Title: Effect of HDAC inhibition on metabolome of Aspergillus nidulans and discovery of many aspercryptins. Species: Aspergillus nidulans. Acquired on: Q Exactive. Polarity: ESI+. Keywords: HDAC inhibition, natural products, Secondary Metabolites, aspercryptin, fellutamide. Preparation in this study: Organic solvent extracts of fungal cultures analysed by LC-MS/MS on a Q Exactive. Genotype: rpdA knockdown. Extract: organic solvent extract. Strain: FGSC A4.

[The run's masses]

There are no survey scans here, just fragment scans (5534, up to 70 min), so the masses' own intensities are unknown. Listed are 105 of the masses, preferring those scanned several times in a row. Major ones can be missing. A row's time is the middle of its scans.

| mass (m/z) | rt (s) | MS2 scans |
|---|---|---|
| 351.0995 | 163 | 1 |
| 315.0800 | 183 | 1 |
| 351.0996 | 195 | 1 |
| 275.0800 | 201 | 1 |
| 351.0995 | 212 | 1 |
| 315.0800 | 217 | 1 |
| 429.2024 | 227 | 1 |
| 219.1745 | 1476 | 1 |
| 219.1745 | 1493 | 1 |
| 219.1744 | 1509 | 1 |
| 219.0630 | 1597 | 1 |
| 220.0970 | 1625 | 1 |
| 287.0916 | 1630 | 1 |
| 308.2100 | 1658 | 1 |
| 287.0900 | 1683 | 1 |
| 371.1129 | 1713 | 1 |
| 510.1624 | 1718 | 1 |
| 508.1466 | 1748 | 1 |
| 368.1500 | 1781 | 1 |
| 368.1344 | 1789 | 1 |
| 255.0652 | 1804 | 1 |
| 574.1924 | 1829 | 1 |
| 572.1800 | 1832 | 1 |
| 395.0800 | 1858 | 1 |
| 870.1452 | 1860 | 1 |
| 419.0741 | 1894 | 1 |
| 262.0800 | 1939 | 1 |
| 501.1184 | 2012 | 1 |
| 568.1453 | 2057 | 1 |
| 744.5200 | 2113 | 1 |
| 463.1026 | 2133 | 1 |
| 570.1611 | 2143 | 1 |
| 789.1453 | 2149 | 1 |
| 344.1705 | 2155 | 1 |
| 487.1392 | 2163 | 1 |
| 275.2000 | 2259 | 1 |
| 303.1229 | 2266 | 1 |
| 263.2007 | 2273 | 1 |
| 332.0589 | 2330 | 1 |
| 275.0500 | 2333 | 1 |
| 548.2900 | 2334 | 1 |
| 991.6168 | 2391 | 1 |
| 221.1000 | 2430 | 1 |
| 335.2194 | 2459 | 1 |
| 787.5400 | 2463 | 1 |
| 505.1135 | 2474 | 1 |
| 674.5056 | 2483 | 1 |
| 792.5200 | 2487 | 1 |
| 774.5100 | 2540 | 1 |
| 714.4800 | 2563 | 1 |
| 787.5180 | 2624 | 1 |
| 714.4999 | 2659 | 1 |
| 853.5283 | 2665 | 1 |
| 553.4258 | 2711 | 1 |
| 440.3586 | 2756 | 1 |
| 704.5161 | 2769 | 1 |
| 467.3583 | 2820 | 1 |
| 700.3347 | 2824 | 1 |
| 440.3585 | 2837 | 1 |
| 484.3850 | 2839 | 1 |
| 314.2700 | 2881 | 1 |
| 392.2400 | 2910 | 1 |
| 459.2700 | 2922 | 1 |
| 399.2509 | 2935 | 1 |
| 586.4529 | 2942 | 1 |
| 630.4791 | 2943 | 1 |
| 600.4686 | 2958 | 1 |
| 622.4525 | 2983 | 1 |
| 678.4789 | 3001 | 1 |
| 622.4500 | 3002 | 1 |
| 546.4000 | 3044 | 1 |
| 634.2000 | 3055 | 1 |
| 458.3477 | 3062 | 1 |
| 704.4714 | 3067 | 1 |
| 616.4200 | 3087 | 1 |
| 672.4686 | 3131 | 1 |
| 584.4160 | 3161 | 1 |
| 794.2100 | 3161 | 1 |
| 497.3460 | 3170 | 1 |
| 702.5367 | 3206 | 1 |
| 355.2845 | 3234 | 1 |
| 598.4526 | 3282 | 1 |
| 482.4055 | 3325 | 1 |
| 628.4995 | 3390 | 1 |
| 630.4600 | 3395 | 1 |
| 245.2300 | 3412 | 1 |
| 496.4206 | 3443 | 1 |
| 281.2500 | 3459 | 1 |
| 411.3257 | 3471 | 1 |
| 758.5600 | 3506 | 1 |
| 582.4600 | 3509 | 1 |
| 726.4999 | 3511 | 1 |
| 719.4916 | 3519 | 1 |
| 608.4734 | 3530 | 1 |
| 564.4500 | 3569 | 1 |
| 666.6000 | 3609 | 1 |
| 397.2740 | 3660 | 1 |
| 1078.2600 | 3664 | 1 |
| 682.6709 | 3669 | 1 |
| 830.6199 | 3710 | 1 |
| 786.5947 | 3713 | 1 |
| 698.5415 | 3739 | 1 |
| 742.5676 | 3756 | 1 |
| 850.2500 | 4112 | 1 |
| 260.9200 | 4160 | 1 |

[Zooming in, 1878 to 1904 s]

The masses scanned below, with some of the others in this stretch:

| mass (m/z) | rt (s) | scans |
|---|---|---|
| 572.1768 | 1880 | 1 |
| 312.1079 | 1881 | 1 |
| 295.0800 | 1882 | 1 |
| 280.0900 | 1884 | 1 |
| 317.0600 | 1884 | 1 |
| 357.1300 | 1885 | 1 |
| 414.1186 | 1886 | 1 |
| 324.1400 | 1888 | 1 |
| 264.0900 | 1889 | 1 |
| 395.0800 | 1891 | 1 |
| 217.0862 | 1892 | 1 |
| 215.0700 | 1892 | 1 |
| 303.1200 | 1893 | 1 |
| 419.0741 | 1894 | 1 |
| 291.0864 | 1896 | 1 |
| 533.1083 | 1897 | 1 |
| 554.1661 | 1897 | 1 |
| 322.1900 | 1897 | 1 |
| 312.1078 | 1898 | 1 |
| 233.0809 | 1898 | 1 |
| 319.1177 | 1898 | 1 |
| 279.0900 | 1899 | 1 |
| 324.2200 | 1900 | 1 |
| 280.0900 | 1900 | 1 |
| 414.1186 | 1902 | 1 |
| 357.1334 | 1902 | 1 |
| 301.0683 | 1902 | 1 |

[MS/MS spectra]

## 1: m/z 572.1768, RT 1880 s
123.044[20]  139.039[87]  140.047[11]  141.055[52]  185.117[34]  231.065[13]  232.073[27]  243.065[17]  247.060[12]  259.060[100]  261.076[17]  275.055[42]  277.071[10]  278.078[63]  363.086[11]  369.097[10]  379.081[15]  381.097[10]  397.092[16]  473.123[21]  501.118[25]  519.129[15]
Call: Best ion formula, uncertain: C28H30NO12+. This ion alone may not settle the call. Confidence 0.89.
Peak assignments:
  m/z 519.129 C28H23O10+ loss of 2 H2O + NH3
  m/z 501.118 C28H21O9+
  m/z 473.123 C27H21O8+
  m/z 397.092 C21H17O8+ loss of C7H13NO4
  m/z 381.097 C21H17O7+ loss of C7H13NO5
  m/z 379.081 C21H15O7+ loss of C7H15NO5
  m/z 369.097 C20H17O7+
  m/z 363.086 C21H15O6+
  m/z 278.078 C14H14O6+•
  m/z 277.071 C14H13O6+
  m/z 275.055 C14H11O6+
  m/z 261.076 C14H13O5+
  m/z 259.060 C14H11O5+
  m/z 247.060 C13H11O5+
  m/z 243.065 C14H11O4+
  m/z 232.073 C13H12O4+•
  m/z 231.065 C13H11O4+
  m/z 185.117 C10H17O3+
  m/z 141.055 C7H9O3+
  m/z 140.047 C7H8O3+•
  m/z 139.039 C7H7O3+
  m/z 123.044 C7H7O2+

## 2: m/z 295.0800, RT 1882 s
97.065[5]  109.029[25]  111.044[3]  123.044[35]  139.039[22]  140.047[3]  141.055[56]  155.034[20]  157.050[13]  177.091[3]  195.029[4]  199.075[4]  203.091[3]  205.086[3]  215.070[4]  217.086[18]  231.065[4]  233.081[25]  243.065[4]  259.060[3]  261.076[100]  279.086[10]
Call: Best ion formula, uncertain: C14H15O7+. This ion alone may not settle the call. Confidence 0.52.
Peak assignments:
  m/z 233.081 C13H13O4+ loss of CH2O3
  m/z 217.086 C13H13O3+ loss of CH2O4
  m/z 215.070 C13H11O3+ loss of CH4O4
  m/z 199.075 C13H11O2+ loss of CH4O5
  m/z 195.029 C9H7O5+ loss of C5H8O2
  m/z 157.050 C7H9O4+ loss of C7H6O3
  m/z 155.034 C7H7O4+ loss of C7H8O3
  m/z 141.055 C7H9O3+ loss of C7H6O4
  m/z 139.039 C7H7O3+ loss of C7H8O4
  m/z 123.044 C7H7O2+ loss of C7H8O5
  m/z 109.029 C6H5O2+ loss of C8H10O5
  m/z 97.065 C6H9O+ loss of C8H6O6

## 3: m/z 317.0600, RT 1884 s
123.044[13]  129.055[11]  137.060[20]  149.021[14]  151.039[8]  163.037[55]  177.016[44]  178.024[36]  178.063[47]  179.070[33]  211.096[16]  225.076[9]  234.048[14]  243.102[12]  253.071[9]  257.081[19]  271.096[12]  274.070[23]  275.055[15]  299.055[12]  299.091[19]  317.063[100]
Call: Low-mass fragments fit 129.055 C6H9O3+, 123.044 C7H7O2+.

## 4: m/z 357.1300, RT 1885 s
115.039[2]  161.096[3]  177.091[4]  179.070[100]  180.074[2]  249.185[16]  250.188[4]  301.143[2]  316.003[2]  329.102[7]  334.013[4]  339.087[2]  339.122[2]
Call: Possibly a dimer of the ion at 179.070. Candidate ion formulas, none certain: C18H22NaO6+, score 0.09.

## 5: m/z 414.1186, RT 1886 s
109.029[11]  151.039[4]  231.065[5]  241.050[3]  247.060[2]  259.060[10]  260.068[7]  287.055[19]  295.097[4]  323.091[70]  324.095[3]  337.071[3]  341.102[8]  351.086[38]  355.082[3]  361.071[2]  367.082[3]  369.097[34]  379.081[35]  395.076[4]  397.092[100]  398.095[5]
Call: Ion C21H20NO8+, likely [M+NH4]+ of C21H16O8; structure open. Confidence 0.95.
Peak assignments:
  m/z 397.092 C21H17O8+ loss of NH3
  m/z 379.081 C21H15O7+ loss of H2O + NH3
  m/z 369.097 C20H17O7+ loss of CH3NO
  m/z 351.086 C20H15O6+ loss of CH5NO2
  m/z 341.102 C19H17O6+ loss of C2H3NO2
  m/z 323.091 C19H15O5+ loss of C2H5NO3
  m/z 287.055 C15H11O6+ loss of C6H9NO2
  m/z 259.060 C14H11O5+ loss of C7H9NO3
  m/z 231.065 C13H11O4+ loss of C8H9NO4
  m/z 151.039 C8H7O3+
  m/z 109.029 C6H5O2+
Possible structures for C21H16O8 [M+NH4]+ (probability):
  CC1=CC(=O)C2(O)C(=O)C3=C(O)C(=O)C4=C(Oc5cc(C)cc(O)c5O4)C3(C)C12 23%
  CC1=CC(=O)C2(O)C(=O)C3=C(O)C(=O)C4=C(Oc5c(O)cc(C)cc5O4)C3(C)C12 16%
  something else 61%

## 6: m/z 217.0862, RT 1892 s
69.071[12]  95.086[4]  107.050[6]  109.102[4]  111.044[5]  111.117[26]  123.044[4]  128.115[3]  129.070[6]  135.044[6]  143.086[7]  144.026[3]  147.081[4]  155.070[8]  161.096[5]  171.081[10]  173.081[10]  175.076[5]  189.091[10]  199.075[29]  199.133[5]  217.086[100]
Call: Ion formula C13H13O3+; adduct and structure open. Confidence 1.00.
Peak assignments:
  m/z 217.086 C13H13O3+ precursor
  m/z 199.075 C13H11O2+ loss of H2O
  m/z 189.091 C12H13O2+ loss of CO
  m/z 175.076 C11H11O2+ loss of C2H2O
  m/z 171.081 C12H11O+ loss of CH2O2
  m/z 161.096 C11H13O+ loss of C2O2
  m/z 147.081 C10H11O+ loss of C3H2O2
  m/z 143.086 C11H11+ loss of C2H2O3
  m/z 135.044 C8H7O2+ loss of C5H6O
  m/z 129.070 C10H9+ loss of C3H4O3
  m/z 123.044 C7H7O2+ loss of C6H6O
  m/z 111.044 C6H7O2+ loss of C7H6O
  m/z 107.050 C7H7O+ loss of C6H6O2
  m/z 69.071 C5H9+ loss of C8H4O3

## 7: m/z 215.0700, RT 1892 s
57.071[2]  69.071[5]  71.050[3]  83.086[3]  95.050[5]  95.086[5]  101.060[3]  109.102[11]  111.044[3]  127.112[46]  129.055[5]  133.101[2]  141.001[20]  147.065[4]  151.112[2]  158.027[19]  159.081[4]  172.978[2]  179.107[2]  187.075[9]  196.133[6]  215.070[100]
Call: Best ion formula, uncertain: C13H11O3+. This ion alone may not settle the call.

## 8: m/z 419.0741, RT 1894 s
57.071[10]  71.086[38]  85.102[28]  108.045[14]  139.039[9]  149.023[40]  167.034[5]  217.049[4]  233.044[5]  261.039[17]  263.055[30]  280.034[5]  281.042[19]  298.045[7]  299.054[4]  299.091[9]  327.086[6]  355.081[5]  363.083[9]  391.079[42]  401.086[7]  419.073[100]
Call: Best ion formula, uncertain: C21H16NaO8+. This ion alone may not settle the call. Confidence 0.76.
Peak assignments:
  m/z 419.073 C21H16NaO8+ precursor
  m/z 391.079 C20H16NaO7+ loss of CO
  m/z 363.083 C19H16NaO6+ loss of C2O2
  m/z 299.091 C17H15O5+ loss of C4HNaO3
  m/z 299.054 C14H12NaO6+ loss of C7H4O2
  m/z 298.045 C14H11NaO6+•
  m/z 281.042 C14H10NaO5+ loss of C7H6O3
  m/z 280.034 C14H9NaO5+•
  m/z 263.055 C13H11O6+ loss of C8H5NaO2
  m/z 261.039 C13H9O6+ loss of C8H7NaO2
  m/z 233.044 C12H9O5+ loss of C9H7NaO3
  m/z 217.049 C12H9O4+
  m/z 167.034 C8H7O4+
  m/z 149.023 C8H5O3+
  m/z 139.039 C7H7O3+

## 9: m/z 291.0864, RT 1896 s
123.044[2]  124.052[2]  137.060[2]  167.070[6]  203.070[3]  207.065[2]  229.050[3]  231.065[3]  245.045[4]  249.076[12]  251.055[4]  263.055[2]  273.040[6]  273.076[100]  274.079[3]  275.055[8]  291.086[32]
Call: Ion C15H15O6+, likely [M+H]+ of C15H14O6; structure open. Confidence 0.96.
Peak assignments:
  m/z 291.086 C15H15O6+ precursor
  m/z 275.055 C14H11O6+ loss of CH4
  m/z 273.076 C15H13O5+ loss of H2O
  m/z 249.076 C13H13O5+ loss of C2H2O
  m/z 167.070 C9H11O3+ loss of C6H4O3

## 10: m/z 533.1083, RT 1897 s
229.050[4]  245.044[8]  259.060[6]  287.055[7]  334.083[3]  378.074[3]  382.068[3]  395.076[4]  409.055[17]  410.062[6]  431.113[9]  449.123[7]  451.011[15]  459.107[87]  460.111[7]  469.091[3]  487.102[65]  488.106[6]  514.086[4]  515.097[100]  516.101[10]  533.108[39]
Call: Ion C28H21O11+, likely [M+H]+ of C28H20O11; structure open. Confidence 0.97.
Peak assignments:
  m/z 533.108 C28H21O11+ precursor
  m/z 515.097 C28H19O10+ loss of H2O
  m/z 487.102 C27H19O9+ loss of CH2O2
  m/z 459.107 C26H19O8+ loss of C2H2O3
  m/z 449.123 C25H21O8+ loss of C3O3
  m/z 431.113 C25H19O7+ loss of C3H2O4
  m/z 409.055 C21H13O9+ loss of C7H8O2
  m/z 287.055 C15H11O6+
  m/z 259.060 C14H11O5+
  m/z 245.044 C13H9O5+
  m/z 229.050 C13H9O4+

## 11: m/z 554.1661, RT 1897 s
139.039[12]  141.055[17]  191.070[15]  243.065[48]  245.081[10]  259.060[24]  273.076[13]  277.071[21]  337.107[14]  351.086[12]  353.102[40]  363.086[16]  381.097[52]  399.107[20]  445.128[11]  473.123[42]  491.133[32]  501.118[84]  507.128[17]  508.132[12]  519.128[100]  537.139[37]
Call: Ion C28H28NO11+, likely [M+NH4]+ of C28H24O11; structure open. Confidence 0.97.
Peak assignments:
  m/z 537.139 C28H25O11+ loss of NH3
  m/z 519.128 C28H23O10+ loss of H2O + NH3
  m/z 507.128 C27H23O10+ loss of CH5NO
  m/z 501.118 C28H21O9+ loss of 2 H2O + NH3
  m/z 491.133 C27H23O9+ loss of CH5NO2
  m/z 473.123 C27H21O8+
  m/z 445.128 C26H21O7+ loss of C2H7NO4
  m/z 381.097 C21H17O7+ loss of C7H11NO4
  m/z 363.086 C21H15O6+ loss of C7H13NO5
  m/z 353.102 C20H17O6+
  m/z 351.086 C20H15O6+
  m/z 337.107 C20H17O5+
  m/z 277.071 C14H13O6+
  m/z 273.076 C15H13O5+
  m/z 259.060 C14H11O5+
  m/z 245.081 C14H13O4+
  m/z 243.065 C14H11O4+
  m/z 191.070 C11H11O3+
  m/z 141.055 C7H9O3+
  m/z 139.039 C7H7O3+

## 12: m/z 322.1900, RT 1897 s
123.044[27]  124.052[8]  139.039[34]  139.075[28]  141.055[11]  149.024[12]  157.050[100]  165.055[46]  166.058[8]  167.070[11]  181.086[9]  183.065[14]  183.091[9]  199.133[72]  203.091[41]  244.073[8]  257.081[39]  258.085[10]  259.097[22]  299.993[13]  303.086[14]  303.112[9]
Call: Unassigned.

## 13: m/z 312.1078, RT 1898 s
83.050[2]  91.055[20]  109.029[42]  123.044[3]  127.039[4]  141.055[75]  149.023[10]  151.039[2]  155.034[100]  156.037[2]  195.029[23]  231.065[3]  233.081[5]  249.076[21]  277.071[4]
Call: Ion formula C14H18NO7+; adduct and structure open. Confidence 1.00.
Peak assignments:
  m/z 249.076 C13H13O5+ loss of CH5NO2
  m/z 233.081 C13H13O4+ loss of CH5NO3
  m/z 195.029 C9H7O5+ loss of C5H11NO2
  m/z 155.034 C7H7O4+ loss of C7H11NO3
  m/z 149.023 C8H5O3+ loss of C6H13NO4
  m/z 141.055 C7H9O3+ loss of C7H9NO4
  m/z 127.039 C6H7O3+ loss of C8H11NO4
  m/z 109.029 C6H5O2+
  m/z 91.055 C7H7+

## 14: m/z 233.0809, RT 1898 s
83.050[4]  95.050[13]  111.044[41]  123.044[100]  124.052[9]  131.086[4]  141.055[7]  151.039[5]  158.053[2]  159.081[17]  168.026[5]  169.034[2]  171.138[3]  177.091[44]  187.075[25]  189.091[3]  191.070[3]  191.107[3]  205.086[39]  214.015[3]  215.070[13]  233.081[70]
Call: Ion C13H13O4+, likely [M+H]+ of C13H12O4; structure open. Confidence 0.87.
Peak assignments:
  m/z 233.081 C13H13O4+ precursor
  m/z 215.070 C13H11O3+ loss of H2O
  m/z 205.086 C12H13O3+ loss of CO
  m/z 187.075 C12H11O2+ loss of CH2O2
  m/z 177.091 C11H13O2+ loss of C2O2
  m/z 159.081 C11H11O+ loss of C2H2O3
  m/z 151.039 C8H7O3+ loss of C5H6O
  m/z 141.055 C7H9O3+ loss of C6H4O
  m/z 123.044 C7H7O2+ loss of C6H6O2
  m/z 111.044 C6H7O2+ loss of C7H6O2
  m/z 95.050 C6H7O+ loss of C7H6O3
  m/z 83.050 C5H7O+ loss of C8H6O3

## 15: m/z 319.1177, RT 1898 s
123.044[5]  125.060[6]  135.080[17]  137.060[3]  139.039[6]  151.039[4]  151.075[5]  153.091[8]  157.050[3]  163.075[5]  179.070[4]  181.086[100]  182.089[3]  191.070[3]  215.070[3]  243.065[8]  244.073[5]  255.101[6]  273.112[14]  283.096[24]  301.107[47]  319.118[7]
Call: Ion C17H19O6+, likely [M+H]+ of C17H18O6; structure open. Confidence 0.97.
Peak assignments:
  m/z 319.118 C17H19O6+ precursor
  m/z 301.107 C17H17O5+ loss of H2O
  m/z 283.096 C17H15O4+ loss of 2 H2O
  m/z 273.112 C16H17O4+ loss of CH2O2
  m/z 255.101 C16H15O3+ loss of CH2O2 + H2O
  m/z 243.065 C14H11O4+ loss of C3H8O2
  m/z 181.086 C10H13O3+ loss of C7H6O3
  m/z 163.075 C10H11O2+ loss of C7H8O4
  m/z 153.091 C9H13O2+ loss of C8H6O4
  m/z 151.075 C9H11O2+ loss of C8H8O4
  m/z 139.039 C7H7O3+ loss of C10H12O3
  m/z 135.080 C9H11O+ loss of C8H8O5
  m/z 125.060 C7H9O2+ loss of C10H10O4
  m/z 123.044 C7H7O2+ loss of C10H12O4
Possible structures for C17H18O6 [M+H]+ (probability):
  Versispiroketal A, CC1=CC(=O)C2(O)CC(C)(O)C1C21Oc2cc(C)cc(O)c2O1 41%
  something else 59%

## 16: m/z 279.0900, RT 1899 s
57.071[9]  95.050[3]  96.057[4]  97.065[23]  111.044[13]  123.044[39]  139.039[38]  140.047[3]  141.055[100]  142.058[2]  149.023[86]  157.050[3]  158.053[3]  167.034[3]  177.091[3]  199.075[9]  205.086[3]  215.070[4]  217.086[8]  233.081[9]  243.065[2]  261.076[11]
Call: Low-mass fragments fit 123.044 C7H7O2+, 111.044 C6H7O2+, 97.065 C6H9O+, 57.071 C4H9+. Candidate ion formulas, none certain: C11H19O6S+, score 0.41.

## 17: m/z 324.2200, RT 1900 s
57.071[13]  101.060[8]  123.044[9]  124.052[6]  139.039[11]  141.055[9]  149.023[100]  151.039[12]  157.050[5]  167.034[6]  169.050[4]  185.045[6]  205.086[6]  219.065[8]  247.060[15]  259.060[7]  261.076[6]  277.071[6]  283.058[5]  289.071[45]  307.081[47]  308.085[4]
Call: Low-mass fragments fit 123.044 C7H7O2+, 101.060 C5H9O2+, 57.071 C4H9+.

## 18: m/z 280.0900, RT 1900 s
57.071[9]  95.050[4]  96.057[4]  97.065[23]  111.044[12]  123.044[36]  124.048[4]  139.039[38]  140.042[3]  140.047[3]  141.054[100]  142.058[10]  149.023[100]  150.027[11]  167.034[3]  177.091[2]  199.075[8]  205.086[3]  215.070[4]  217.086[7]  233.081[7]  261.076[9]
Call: Low-mass fragments fit 123.044 C7H7O2+, 111.044 C6H7O2+, 97.065 C6H9O+, 57.071 C4H9+.

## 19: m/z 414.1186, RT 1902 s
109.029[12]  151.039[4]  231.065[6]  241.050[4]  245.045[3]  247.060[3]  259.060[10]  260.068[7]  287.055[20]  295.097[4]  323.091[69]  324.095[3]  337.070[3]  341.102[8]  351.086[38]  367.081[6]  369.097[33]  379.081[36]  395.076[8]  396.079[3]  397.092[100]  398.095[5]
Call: Ion C21H20NO8+, likely [M+NH4]+ of C21H16O8; structure open. Confidence 0.95.
Peak assignments:
  m/z 397.092 C21H17O8+ loss of NH3
  m/z 379.081 C21H15O7+ loss of H2O + NH3
  m/z 369.097 C20H17O7+ loss of CH3NO
  m/z 367.081 C20H15O7+ loss of CH5NO
  m/z 351.086 C20H15O6+ loss of CH5NO2
  m/z 341.102 C19H17O6+ loss of C2H3NO2
  m/z 323.091 C19H15O5+ loss of C2H5NO3
  m/z 287.055 C15H11O6+ loss of C6H9NO2
  m/z 259.060 C14H11O5+ loss of C7H9NO3
  m/z 231.065 C13H11O4+ loss of C8H9NO4
  m/z 151.039 C8H7O3+
  m/z 109.029 C6H5O2+
Possible structures for C21H16O8 [M+NH4]+ (probability):
  CC1=CC(=O)C2(O)C(=O)C3=C(O)C(=O)C4=C(Oc5cc(C)cc(O)c5O4)C3(C)C12 23%
  CC1=CC(=O)C2(O)C(=O)C3=C(O)C(=O)C4=C(Oc5c(O)cc(C)cc5O4)C3(C)C12 16%
  something else 61%

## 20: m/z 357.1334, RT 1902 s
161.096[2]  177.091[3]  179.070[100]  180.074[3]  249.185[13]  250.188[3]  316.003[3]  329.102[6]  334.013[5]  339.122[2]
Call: Ion formula C20H21O6+; adduct and structure open. Confidence 0.95.
Peak assignments:
  m/z 329.102 C18H17O6+ loss of C2H4
  m/z 179.070 C10H11O3+ loss of C10H10O3

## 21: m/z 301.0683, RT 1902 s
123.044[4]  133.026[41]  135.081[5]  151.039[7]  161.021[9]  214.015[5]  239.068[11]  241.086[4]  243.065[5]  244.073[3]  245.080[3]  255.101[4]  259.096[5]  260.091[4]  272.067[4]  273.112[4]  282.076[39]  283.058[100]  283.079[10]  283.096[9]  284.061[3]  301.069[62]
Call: Ion C14H14NaO6+, likely [M+Na]+ of C14H14O6; structure open. Confidence 0.87.
Peak assignments:
  m/z 301.069 C14H14NaO6+ precursor
  m/z 283.058 C14H12NaO5+ loss of H2O
  m/z 243.065 C14H11O4+
  m/z 239.068 C13H12NaO3+ loss of CH2O3
  m/z 161.021 C7H6NaO3+ loss of C7H8O3
  m/z 151.039 C8H7O3+ loss of C6H7NaO3
  m/z 135.081 C9H11O+ loss of C5H3NaO5
  m/z 133.026 C6H6NaO2+ loss of C8H8O4

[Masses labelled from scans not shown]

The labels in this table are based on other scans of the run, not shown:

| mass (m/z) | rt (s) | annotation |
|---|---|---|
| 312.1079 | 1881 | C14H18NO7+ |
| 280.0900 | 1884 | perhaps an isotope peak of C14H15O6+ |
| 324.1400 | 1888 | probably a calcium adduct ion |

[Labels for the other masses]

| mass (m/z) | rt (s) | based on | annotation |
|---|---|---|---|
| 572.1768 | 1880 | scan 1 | tentatively C28H30NO12+ |
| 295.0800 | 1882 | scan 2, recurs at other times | tentatively C14H15O7+ (perhaps background, or a peak's tail) |
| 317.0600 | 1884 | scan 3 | no label |
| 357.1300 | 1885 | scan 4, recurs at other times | no label (perhaps background, or a peak's tail) |
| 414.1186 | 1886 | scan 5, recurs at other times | probably C21H16O8 [M+NH4]+ (perhaps background, or a peak's tail) |
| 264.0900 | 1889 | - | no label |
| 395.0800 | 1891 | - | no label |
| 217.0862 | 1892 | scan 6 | C13H13O3+ |
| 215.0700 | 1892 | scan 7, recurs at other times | tentatively C13H11O3+ (perhaps background, or a peak's tail) |
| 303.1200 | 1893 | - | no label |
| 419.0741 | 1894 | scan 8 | tentatively C21H16NaO8+ |
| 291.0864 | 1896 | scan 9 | probably C15H14O6 [M+H]+ |
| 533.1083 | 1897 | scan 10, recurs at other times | probably C28H20O11 [M+H]+ (perhaps background, or a peak's tail) |
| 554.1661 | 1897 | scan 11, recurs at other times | probably C28H24O11 [M+NH4]+ (perhaps background, or a peak's tail) |
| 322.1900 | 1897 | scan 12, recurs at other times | no label (perhaps background, or a peak's tail) |
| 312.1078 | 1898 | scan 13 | C14H18NO7+ |
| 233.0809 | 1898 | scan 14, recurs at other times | probably C13H12O4 [M+H]+ (perhaps background, or a peak's tail) |
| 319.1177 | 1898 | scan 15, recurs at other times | probably C17H18O6 [M+H]+ (perhaps background, or a peak's tail) |
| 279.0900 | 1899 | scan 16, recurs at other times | no label (perhaps background, or a peak's tail) |
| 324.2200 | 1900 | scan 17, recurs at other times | no label (perhaps background, or a peak's tail) |
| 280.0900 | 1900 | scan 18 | no label |
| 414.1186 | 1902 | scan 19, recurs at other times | probably C21H16O8 [M+NH4]+ (perhaps background, or a peak's tail) |
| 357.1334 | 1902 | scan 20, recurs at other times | C20H21O6+ (perhaps background, or a peak's tail) |
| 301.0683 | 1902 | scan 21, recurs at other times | probably C14H14O6 [M+Na]+ (perhaps background, or a peak's tail) |